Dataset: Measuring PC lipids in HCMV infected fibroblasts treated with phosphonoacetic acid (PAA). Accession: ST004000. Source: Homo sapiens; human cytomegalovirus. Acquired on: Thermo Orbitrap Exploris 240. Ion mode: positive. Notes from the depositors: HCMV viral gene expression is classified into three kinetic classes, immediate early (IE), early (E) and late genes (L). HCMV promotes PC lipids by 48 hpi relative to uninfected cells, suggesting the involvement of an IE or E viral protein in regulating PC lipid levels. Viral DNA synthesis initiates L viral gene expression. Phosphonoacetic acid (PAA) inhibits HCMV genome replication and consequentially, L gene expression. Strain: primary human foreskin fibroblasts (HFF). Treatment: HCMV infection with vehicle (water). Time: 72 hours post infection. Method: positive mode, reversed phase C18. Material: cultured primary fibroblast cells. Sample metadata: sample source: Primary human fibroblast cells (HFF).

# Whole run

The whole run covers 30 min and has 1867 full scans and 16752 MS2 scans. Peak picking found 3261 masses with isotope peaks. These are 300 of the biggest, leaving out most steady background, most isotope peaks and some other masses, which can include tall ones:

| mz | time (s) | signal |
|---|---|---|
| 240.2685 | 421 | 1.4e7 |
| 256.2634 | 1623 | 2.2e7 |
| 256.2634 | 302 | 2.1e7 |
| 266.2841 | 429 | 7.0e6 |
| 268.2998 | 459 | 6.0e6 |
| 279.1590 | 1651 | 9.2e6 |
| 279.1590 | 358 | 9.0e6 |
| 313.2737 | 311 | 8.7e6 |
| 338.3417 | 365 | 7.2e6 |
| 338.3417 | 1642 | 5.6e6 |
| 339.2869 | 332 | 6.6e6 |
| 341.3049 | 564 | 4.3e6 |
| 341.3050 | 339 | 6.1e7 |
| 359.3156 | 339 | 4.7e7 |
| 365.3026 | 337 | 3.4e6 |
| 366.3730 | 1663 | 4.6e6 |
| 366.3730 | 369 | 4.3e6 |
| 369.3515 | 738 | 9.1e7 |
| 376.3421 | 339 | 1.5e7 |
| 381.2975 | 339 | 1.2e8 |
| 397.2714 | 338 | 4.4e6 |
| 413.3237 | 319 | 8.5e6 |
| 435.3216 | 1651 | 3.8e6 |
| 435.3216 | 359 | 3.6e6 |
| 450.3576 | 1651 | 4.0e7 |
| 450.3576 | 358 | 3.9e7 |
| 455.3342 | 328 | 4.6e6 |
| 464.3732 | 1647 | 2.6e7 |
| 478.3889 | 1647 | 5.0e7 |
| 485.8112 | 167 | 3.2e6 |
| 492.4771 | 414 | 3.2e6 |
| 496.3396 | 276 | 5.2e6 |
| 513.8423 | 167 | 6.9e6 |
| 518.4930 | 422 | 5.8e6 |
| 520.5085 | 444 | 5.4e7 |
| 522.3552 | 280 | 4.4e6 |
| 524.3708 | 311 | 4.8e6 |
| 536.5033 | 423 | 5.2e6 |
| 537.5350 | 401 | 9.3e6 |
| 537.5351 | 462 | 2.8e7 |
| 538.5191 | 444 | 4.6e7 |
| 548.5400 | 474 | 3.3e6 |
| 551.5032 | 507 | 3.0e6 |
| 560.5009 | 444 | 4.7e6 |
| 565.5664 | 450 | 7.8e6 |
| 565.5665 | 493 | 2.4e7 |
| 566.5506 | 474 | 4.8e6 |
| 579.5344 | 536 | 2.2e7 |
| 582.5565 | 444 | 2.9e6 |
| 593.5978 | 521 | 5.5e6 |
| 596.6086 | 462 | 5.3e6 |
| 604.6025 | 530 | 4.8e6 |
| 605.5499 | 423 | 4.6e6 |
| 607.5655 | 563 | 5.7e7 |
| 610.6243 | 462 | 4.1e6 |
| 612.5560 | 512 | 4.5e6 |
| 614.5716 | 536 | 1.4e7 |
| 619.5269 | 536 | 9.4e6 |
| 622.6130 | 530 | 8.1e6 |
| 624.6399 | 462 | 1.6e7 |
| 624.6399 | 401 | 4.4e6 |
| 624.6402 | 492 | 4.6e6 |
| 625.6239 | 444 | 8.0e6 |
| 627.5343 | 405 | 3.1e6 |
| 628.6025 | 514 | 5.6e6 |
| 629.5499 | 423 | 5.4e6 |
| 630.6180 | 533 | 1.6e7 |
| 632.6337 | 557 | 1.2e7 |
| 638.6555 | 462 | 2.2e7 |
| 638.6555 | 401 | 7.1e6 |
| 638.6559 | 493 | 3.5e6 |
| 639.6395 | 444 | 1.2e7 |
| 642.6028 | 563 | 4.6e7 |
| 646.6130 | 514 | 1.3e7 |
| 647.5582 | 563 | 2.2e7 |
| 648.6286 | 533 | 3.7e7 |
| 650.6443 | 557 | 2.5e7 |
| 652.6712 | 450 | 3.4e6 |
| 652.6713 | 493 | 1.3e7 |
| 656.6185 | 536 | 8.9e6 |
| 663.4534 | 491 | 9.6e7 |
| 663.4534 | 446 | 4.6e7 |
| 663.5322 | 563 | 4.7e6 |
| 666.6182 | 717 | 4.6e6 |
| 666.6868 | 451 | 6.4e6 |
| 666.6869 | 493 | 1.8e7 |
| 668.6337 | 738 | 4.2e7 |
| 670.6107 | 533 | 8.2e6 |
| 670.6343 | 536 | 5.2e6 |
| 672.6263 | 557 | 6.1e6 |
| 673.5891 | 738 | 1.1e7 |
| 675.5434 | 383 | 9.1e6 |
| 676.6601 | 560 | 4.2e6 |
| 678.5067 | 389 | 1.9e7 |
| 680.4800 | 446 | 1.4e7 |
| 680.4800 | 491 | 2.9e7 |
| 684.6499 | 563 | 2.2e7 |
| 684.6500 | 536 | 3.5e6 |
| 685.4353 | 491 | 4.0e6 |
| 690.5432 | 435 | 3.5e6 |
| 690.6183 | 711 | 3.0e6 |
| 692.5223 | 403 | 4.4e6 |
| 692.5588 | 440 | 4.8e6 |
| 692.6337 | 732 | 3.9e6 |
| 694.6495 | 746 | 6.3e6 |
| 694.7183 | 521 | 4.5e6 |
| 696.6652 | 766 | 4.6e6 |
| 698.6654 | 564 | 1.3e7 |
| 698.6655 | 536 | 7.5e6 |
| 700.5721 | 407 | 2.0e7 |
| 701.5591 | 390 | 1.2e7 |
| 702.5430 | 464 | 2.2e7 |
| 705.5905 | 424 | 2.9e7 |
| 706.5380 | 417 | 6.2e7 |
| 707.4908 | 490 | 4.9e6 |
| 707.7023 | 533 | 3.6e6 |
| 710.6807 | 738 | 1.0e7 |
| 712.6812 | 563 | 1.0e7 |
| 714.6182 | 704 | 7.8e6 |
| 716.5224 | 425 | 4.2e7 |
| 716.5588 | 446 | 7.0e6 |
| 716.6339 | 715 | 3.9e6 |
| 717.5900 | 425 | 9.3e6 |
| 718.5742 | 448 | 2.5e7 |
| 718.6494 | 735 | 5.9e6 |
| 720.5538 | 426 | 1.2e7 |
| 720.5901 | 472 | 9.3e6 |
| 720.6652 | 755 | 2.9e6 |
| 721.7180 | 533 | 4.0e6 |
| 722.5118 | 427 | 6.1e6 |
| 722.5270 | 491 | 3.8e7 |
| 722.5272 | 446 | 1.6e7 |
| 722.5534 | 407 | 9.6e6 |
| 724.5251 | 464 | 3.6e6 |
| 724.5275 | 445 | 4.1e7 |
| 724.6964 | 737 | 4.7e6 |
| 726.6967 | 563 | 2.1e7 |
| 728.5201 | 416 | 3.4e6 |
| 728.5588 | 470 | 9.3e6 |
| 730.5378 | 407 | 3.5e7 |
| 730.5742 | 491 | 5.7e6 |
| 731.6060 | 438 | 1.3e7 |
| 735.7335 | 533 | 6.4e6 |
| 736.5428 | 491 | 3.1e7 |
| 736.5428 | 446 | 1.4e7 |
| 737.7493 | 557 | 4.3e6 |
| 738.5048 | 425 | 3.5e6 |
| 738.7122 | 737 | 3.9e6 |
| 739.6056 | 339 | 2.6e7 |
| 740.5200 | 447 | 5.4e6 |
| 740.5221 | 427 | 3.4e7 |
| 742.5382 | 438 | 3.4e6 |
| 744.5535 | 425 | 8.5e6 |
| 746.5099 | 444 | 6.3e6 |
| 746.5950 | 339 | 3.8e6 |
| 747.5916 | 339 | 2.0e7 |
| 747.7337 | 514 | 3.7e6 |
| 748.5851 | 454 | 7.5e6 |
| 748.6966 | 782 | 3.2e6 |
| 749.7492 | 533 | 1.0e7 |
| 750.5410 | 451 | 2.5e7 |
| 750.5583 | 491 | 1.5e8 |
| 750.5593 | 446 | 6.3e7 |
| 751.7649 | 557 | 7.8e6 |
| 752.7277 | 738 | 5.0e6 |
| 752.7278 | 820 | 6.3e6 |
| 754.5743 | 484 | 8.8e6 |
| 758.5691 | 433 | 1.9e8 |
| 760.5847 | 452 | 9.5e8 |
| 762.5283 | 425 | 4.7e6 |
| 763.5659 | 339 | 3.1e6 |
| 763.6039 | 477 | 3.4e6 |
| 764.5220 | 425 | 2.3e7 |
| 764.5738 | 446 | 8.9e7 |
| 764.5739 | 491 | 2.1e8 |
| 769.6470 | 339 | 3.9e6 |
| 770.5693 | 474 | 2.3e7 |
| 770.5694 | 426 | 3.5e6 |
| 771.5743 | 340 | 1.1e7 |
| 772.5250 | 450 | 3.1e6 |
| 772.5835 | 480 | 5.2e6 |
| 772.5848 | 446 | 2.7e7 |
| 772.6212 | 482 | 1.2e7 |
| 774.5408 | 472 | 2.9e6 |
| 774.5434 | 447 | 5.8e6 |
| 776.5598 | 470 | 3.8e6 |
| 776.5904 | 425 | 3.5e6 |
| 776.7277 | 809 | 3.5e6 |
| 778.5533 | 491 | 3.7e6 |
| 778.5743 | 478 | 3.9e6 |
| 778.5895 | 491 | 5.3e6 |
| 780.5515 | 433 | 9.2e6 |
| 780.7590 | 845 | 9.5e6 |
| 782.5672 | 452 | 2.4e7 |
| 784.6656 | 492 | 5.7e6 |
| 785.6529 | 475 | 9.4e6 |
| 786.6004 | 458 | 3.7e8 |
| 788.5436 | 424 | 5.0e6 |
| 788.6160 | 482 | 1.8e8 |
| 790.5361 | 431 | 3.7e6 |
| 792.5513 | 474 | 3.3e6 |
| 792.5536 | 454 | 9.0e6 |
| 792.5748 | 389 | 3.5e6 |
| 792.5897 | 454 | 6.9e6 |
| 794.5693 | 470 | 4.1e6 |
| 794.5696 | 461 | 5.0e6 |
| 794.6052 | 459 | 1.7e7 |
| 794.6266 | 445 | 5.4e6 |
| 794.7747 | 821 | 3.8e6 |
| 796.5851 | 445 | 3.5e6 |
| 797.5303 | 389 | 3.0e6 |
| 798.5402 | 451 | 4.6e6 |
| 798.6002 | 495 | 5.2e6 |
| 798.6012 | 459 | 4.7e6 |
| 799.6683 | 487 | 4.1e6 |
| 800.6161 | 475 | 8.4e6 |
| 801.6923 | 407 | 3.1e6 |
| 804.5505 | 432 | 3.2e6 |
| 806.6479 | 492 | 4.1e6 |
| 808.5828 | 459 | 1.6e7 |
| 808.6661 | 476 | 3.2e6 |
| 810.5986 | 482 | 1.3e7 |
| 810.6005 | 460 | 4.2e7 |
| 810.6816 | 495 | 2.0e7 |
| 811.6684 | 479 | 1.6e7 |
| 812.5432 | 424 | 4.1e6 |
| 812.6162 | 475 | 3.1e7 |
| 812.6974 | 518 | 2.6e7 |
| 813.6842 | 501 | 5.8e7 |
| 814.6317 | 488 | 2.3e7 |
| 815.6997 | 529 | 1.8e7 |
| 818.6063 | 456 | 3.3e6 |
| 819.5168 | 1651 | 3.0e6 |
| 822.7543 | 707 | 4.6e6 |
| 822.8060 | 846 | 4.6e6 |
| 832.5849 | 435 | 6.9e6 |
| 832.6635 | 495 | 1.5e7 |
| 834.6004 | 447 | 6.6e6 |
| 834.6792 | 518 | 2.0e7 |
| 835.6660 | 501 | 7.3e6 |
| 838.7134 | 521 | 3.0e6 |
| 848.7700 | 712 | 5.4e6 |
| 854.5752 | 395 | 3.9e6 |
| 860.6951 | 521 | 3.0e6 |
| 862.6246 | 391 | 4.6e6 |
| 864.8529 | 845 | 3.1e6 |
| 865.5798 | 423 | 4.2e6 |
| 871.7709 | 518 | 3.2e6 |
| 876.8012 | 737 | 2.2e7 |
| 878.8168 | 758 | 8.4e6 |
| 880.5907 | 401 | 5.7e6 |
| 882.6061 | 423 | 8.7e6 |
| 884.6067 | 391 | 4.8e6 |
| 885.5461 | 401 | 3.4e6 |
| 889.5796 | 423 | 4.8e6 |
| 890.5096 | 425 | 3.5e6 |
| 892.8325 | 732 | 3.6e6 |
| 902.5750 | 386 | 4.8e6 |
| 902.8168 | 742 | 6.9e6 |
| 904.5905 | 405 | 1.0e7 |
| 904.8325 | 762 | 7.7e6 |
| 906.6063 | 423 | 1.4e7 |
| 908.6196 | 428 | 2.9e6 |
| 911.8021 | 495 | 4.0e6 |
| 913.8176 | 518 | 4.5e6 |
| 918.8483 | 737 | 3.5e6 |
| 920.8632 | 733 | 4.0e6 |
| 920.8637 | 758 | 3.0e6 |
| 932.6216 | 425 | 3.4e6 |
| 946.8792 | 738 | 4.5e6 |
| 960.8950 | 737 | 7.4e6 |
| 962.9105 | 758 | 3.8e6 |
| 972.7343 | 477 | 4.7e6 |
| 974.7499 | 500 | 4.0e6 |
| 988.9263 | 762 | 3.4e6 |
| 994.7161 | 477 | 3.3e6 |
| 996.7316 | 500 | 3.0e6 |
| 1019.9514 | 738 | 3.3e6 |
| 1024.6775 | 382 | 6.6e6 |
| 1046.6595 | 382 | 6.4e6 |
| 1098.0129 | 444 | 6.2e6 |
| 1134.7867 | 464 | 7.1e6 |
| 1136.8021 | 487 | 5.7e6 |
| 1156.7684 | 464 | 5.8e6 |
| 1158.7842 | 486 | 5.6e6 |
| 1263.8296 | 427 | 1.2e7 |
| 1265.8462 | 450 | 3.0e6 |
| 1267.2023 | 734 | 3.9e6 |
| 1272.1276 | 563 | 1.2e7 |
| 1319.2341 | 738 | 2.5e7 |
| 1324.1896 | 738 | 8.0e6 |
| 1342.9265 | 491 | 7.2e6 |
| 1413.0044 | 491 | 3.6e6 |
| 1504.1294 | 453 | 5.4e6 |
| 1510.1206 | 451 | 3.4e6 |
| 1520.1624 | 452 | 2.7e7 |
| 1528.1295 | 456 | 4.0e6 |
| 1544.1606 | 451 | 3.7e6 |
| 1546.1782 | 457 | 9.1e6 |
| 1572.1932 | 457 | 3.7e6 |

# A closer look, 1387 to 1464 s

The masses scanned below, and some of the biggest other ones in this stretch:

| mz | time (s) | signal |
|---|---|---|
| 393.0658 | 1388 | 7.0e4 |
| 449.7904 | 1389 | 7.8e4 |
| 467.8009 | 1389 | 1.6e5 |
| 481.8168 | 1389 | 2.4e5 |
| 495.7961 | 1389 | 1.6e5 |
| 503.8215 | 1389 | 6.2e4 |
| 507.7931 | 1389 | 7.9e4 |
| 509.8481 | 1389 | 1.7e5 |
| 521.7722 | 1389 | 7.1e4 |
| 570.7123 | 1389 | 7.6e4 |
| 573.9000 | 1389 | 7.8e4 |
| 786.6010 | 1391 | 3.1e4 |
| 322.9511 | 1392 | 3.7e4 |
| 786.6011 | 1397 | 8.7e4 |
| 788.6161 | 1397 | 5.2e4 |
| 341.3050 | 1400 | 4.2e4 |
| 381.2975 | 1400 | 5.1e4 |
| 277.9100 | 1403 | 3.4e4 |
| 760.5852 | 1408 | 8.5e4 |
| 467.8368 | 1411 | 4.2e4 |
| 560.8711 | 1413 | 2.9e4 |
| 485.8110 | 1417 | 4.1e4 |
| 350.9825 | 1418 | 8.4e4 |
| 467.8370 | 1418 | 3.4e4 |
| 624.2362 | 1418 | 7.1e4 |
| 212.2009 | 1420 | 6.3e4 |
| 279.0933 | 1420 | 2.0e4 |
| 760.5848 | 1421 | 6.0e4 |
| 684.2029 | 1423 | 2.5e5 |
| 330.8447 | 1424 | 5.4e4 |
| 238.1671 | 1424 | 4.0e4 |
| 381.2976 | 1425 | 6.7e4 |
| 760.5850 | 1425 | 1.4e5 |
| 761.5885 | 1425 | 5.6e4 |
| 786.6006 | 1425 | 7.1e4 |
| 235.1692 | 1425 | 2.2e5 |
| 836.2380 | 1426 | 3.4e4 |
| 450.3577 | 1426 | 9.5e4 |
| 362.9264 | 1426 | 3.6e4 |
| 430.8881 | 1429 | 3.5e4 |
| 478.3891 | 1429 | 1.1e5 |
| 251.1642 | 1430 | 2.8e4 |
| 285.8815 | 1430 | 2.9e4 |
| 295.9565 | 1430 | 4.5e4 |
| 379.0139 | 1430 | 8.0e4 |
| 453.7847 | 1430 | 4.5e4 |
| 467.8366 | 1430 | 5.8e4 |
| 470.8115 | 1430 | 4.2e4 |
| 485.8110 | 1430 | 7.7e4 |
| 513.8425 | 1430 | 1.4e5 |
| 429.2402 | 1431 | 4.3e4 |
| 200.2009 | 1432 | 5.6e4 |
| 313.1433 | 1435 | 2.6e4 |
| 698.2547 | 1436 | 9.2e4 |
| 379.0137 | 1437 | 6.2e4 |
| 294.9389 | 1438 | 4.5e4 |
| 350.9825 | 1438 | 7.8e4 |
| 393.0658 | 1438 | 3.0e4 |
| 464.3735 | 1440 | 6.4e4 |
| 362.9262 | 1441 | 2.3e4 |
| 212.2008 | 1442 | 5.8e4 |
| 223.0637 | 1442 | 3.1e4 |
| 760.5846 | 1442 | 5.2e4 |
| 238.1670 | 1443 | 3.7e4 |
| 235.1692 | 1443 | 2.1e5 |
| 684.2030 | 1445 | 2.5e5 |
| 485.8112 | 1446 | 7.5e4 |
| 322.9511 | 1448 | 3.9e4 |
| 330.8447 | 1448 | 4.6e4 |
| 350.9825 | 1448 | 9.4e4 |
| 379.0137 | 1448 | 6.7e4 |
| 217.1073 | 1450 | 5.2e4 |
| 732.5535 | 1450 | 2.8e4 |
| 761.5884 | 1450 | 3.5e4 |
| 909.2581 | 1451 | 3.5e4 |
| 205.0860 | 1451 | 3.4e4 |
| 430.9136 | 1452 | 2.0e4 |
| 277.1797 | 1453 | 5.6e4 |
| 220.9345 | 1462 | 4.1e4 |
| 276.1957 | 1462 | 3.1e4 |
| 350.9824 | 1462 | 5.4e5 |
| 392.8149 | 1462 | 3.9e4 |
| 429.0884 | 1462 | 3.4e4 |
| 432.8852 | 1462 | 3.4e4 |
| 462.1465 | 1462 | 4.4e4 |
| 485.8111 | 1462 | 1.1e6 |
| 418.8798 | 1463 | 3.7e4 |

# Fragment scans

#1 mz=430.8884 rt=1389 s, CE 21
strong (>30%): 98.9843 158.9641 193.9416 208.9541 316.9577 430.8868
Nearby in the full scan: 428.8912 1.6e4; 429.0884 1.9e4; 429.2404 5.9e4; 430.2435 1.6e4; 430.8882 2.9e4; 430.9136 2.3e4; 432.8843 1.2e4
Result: Reads as inorganic or metal-containing ion. (p = 0.65) The spectrum may be mixed.

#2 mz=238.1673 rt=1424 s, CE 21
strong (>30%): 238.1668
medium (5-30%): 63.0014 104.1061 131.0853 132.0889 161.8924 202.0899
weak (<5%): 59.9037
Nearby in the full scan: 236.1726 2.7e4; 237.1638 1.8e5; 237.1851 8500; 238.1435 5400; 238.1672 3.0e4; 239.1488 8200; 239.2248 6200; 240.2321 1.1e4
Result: Best ion formula, uncertain: C18H21+. The selected precursor is its M+1 isotope peak.

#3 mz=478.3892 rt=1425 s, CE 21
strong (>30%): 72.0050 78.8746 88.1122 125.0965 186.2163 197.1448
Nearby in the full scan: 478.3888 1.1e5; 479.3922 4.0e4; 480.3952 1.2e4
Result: Best ion formula, uncertain: C29H52NO4+. Much of the strong signal is not assigned to this ion.

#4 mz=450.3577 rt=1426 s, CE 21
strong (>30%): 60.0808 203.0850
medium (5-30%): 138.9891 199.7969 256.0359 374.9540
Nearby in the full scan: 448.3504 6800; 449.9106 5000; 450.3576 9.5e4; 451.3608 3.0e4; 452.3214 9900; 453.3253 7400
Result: Best ion formula, uncertain: C27H48NO4+.

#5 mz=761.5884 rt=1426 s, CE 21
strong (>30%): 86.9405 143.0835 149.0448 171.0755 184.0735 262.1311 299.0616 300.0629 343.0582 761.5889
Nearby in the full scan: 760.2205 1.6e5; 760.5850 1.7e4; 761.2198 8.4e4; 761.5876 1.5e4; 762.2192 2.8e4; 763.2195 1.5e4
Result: Composition C42H83NO8P+; not identified further. The selected precursor is its M+1 isotope peak. The spectrum may be mixed.

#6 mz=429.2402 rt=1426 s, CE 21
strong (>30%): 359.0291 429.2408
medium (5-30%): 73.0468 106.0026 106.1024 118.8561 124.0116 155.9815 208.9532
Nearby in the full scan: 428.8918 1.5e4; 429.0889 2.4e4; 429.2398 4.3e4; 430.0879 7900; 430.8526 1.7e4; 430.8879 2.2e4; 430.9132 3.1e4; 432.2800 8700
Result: Reads as siloxane background ion. A better scan would help confirm this. (p = 0.93)

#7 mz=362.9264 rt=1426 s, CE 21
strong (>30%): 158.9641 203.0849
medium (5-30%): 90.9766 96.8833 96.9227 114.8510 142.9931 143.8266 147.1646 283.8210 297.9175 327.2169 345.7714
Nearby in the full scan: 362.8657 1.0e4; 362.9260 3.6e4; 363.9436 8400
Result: Reads as salt cluster ion. (p = 0.65)

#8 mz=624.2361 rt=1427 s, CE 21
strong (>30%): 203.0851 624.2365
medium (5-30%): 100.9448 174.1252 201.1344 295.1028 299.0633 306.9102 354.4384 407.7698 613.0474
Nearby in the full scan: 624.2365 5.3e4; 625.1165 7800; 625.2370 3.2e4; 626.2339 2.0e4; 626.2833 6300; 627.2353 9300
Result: Not annotated.

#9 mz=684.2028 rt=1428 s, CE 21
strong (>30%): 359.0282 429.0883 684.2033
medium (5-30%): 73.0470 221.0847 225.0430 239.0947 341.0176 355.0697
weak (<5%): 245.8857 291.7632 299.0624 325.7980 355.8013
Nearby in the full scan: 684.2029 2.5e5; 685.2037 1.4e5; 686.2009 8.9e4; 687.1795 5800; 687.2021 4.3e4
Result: Reads as siloxane background ion. (p = 0.95)

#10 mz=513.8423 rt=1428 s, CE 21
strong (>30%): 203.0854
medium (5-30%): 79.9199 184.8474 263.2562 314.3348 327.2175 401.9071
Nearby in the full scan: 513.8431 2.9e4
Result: Reads as inorganic or metal-containing ion. A better scan would help confirm this. (p = 0.78)

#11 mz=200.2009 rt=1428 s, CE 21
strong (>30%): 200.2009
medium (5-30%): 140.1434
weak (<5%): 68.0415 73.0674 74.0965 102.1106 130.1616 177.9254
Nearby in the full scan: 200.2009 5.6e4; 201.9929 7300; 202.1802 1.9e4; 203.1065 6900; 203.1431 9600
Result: Ion C12H26NO+, likely [M+H]+ of C12H25NO; structure open. (p = 0.77)

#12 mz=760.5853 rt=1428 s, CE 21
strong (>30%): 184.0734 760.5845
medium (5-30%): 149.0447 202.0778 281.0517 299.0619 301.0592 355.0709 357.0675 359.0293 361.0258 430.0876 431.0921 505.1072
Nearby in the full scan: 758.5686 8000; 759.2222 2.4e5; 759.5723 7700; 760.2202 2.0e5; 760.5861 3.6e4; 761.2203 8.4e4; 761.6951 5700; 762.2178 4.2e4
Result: Ion C42H83NO8P+, likely [M+H]+ of C42H82NO8P; structure open. (p = 0.92) Class: Glycerophospholipids.

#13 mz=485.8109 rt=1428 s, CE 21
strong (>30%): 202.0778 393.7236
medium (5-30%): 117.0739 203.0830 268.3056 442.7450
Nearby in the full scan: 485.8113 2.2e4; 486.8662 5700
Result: Reads as inorganic or metal-containing ion. A better scan would help confirm this. (p = 0.78)

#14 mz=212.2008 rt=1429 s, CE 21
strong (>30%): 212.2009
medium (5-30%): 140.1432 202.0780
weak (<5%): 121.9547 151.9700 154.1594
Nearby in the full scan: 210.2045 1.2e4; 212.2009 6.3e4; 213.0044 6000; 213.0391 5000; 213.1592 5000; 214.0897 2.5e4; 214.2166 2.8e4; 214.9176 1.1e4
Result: Best ion formula, uncertain: C13H26NO+. (p = 0.89)

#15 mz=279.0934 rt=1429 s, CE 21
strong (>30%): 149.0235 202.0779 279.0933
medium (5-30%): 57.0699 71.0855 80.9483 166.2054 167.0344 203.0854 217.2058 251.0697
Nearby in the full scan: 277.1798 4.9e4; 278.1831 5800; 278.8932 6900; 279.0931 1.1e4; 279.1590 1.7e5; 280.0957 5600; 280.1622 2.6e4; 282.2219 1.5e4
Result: No confident match or formula. The spectrum may be mixed.

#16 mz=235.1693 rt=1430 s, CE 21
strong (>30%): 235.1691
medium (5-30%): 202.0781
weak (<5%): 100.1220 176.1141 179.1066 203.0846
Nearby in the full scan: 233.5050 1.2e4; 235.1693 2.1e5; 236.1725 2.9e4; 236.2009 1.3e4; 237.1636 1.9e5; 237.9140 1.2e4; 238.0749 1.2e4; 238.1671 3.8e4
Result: Mass differences fit C4H8 to 179.1066. Best ion formula, uncertain: C15H23O2+.

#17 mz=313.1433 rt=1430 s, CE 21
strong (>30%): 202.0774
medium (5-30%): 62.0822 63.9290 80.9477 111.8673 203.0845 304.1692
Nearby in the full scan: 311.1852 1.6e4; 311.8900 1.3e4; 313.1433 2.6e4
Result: Ion C19H21O4+, likely [M+H]+ of C19H20O4; structure open. (p = 0.74)

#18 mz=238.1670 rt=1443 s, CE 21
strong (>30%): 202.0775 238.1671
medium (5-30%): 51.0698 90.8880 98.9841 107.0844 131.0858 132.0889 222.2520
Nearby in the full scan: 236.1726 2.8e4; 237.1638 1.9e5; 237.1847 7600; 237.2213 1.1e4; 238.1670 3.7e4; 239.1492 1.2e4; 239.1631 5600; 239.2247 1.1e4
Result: Composition C18H21+; not identified further. The selected precursor is its M+1 isotope peak.

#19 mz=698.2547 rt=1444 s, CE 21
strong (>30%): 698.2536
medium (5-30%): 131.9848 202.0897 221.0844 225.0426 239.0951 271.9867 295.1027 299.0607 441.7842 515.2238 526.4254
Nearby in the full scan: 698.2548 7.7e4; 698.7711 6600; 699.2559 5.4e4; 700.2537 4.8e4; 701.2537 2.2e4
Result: Reads as siloxane background ion. A better scan would help confirm this. (p = 0.93)

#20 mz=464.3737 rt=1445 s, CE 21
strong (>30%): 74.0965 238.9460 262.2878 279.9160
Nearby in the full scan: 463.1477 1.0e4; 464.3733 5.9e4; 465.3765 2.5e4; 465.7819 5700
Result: Best ion formula, uncertain: C28H50NO4+. A better scan would help confirm this.

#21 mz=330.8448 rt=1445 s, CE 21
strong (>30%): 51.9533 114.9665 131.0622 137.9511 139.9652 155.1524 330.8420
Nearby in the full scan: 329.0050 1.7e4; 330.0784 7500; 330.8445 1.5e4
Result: Reads as inorganic or metal-containing ion. (p = 0.65)

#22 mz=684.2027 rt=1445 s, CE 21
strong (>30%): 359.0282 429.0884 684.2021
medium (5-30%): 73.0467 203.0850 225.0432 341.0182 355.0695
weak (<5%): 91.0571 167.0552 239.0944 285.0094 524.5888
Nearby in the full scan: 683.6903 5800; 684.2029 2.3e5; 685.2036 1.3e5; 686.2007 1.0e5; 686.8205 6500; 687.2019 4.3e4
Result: Reads as siloxane background ion. (p = 0.95)

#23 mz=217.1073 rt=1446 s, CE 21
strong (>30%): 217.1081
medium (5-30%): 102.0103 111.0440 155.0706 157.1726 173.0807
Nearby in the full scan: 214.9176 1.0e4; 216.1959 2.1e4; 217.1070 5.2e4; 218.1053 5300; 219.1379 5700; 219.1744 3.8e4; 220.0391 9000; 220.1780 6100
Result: Best ion formula, uncertain: C10H17O5+. The call may need more than this one scan. (p = 0.74).
Chance of each structure:
9% bis(2-hydroxyethyl) hexanedioate, O=C(CCCCC(=O)OCCO)OCCO as [M+H-H2O]+
9% Lactone G (AA-DEG), O=C1CCCCC(=O)OCCOCCO1 as [M+H]+
6% 6-[2-(2-hydroxyethoxy)ethoxy]-6-oxohexanoic acid, O=C(O)CCCCC(=O)OCCOCCO as [M+H-H2O]+
76% none of these

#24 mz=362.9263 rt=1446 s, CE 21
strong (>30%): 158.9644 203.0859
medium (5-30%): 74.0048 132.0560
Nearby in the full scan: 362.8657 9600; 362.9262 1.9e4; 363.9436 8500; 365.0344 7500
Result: Reads as salt cluster ion. A better scan would help confirm this. (p = 0.85)

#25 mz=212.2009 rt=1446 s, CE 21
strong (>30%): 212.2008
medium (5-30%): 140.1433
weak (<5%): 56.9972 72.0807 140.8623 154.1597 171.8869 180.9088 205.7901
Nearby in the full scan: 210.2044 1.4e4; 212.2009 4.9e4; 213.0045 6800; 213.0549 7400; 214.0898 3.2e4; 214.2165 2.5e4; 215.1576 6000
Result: Best ion formula, uncertain: C13H26NO+. (p = 0.80)

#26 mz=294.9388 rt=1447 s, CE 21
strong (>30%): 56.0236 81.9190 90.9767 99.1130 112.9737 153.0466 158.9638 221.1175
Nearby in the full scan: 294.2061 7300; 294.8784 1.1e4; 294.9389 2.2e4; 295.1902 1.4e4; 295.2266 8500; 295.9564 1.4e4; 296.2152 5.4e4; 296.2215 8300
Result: Reads as salt cluster ion. (p = 0.96) The spectrum may be mixed.

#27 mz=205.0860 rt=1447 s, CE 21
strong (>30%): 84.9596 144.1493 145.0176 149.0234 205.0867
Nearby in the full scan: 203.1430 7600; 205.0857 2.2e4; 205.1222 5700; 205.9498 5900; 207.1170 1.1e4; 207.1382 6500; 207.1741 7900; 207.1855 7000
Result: Mass differences fit C4H8 to 149.0234. Best ion formula, uncertain: C12H13O3+. (p = 0.54).
Chance of each structure for C12H14O4 [M+H-H2O]+:
10% Monobutyl phthalate, CCCCOC(=O)c1ccccc1C(=O)O
90% none of these

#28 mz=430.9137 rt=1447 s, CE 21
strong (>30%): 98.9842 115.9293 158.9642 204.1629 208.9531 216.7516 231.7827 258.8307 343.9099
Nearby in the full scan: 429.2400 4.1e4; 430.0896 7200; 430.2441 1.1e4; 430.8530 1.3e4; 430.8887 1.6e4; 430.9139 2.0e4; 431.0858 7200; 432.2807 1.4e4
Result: Reads as salt cluster ion. (p = 0.65) The spectrum may be mixed.

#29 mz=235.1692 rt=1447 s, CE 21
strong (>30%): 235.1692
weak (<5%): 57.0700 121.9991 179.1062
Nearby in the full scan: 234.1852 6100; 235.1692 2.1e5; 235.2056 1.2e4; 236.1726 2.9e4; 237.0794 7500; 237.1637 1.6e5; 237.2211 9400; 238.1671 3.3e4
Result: Mass differences fit C4H8 to 179.1062. Tentatively 3,5-Ditert-butyl-4-hydroxybenzaldehyde, CC(C)(C)c1cc(C=O)cc(C(C)(C)C)c1O or a related isomer (C15H22O2, [M+H]+). (p = 0.52).
Chance of each structure for C15H22O2 [M+H]+:
24% 3,5-Ditert-butyl-4-hydroxybenzaldehyde, CC(C)(C)c1cc(C=O)cc(C(C)(C)C)c1O
13% 3,5-Di-tert-butylsalicylaldehyde, CC(C)(C)c1cc(C=O)c(O)c(C(C)(C)C)c1
63% none of these

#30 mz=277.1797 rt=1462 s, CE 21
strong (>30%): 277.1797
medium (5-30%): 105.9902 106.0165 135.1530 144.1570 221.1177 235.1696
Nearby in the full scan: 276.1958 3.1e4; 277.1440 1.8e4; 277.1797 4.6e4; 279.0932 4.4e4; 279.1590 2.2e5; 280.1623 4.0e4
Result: Mass differences fit C2H2O to 235.1696, C4H8 to 221.1177. Best ion formula, uncertain: C17H25O3+.

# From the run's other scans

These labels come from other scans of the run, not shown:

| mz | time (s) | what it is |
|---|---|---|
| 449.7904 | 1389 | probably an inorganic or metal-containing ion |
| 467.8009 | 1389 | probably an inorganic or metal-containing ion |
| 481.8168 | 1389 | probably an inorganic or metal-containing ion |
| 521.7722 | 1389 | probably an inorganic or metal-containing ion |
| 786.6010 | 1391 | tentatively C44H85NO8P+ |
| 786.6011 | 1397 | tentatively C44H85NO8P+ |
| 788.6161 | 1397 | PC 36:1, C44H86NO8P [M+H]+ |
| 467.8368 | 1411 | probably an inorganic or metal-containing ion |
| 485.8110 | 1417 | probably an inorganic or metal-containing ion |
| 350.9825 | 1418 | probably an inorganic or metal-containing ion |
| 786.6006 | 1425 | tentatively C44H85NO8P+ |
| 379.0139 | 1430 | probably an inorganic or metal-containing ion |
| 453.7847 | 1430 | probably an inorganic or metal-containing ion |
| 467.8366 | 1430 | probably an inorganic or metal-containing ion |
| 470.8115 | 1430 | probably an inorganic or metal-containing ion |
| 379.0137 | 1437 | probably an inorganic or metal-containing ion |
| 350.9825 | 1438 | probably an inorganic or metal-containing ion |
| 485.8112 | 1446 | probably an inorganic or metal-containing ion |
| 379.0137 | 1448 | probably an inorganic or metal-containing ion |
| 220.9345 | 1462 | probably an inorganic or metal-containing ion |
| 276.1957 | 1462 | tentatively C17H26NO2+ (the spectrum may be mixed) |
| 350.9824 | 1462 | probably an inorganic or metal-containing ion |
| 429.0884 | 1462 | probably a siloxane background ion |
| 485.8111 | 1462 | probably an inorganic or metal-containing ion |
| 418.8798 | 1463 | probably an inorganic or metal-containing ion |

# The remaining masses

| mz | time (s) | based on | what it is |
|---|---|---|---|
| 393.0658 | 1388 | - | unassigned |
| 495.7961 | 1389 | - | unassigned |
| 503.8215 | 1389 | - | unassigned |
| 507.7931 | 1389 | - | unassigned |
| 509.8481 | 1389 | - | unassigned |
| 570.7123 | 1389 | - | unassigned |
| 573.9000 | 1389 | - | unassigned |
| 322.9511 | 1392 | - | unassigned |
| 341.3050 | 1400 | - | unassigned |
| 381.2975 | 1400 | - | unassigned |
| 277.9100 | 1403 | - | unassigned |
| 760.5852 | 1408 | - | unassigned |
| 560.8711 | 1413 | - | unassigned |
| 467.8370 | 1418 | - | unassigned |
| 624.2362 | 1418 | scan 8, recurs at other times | unassigned (perhaps background, or a peak's tail) |
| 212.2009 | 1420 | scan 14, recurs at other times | tentatively C13H26NO+ (perhaps background, or a peak's tail) |
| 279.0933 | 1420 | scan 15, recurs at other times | unassigned (perhaps background, or a peak's tail) |
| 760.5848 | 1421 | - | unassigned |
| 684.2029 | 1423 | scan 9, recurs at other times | probably a siloxane background ion (perhaps background, or a peak's tail) |
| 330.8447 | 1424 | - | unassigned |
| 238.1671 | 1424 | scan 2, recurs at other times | perhaps an isotope peak of C18H21+ (perhaps background, or a peak's tail) |
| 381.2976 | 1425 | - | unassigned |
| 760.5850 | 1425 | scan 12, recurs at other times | probably C42H82NO8P [M+H]+ (perhaps background, or a peak's tail) |
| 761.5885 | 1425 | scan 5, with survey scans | probably an isotope peak of 760.5850 |
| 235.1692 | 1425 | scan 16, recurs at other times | tentatively C15H23O2+ (perhaps background, or a peak's tail) |
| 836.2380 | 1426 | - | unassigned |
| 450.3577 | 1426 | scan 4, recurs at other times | tentatively C27H48NO4+ (perhaps background, or a peak's tail) |
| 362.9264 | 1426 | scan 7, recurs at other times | probably a salt cluster ion (perhaps background, or a peak's tail) |
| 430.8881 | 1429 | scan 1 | probably an inorganic or metal-containing ion |
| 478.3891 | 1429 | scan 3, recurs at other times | tentatively C29H52NO4+ (the spectrum may be mixed) (perhaps background, or a peak's tail) |
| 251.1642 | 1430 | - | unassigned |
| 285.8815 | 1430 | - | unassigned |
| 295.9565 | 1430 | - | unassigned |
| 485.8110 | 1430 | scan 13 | probably an inorganic or metal-containing ion |
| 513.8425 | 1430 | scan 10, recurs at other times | probably an inorganic or metal-containing ion (perhaps background, or a peak's tail) |
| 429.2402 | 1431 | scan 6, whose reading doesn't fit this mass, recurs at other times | unassigned (perhaps background, or a peak's tail) |
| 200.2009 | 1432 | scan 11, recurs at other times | probably C12H25NO [M+H]+ (perhaps background, or a peak's tail) |
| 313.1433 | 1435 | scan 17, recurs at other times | probably C19H20O4 [M+H]+ (perhaps background, or a peak's tail) |
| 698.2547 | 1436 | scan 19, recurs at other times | probably a siloxane background ion (perhaps background, or a peak's tail) |
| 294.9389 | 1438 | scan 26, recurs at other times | probably a salt cluster ion (perhaps background, or a peak's tail) |
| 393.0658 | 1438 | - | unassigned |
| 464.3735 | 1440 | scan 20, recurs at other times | tentatively C28H50NO4+ (perhaps background, or a peak's tail) |
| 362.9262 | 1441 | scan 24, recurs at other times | probably a salt cluster ion (perhaps background, or a peak's tail) |
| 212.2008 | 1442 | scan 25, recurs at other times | tentatively C13H26NO+ (perhaps background, or a peak's tail) |
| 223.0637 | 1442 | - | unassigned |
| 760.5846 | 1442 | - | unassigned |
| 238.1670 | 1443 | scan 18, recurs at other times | perhaps an isotope peak of C18H21+ (perhaps background, or a peak's tail) |
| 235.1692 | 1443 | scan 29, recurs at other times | tentatively 3,5-Ditert-butyl-4-hydroxybenzaldehyde or an isomer, C15H22O2 [M+H]+, usually a lab contaminant (perhaps background, or a peak's tail) |
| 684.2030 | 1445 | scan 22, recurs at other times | probably a siloxane background ion (perhaps background, or a peak's tail) |
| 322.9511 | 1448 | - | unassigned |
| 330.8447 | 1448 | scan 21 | probably an inorganic or metal-containing ion |
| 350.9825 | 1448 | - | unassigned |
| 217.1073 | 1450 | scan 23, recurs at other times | tentatively C10H17O5+ (perhaps background, or a peak's tail) |
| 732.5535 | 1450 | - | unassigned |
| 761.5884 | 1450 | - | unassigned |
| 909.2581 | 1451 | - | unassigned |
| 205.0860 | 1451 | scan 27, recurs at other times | tentatively C12H13O3+ (perhaps background, or a peak's tail) |
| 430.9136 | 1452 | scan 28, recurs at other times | probably a salt cluster ion (perhaps background, or a peak's tail) |
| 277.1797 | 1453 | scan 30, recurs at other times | tentatively C17H25O3+ (perhaps background, or a peak's tail) |
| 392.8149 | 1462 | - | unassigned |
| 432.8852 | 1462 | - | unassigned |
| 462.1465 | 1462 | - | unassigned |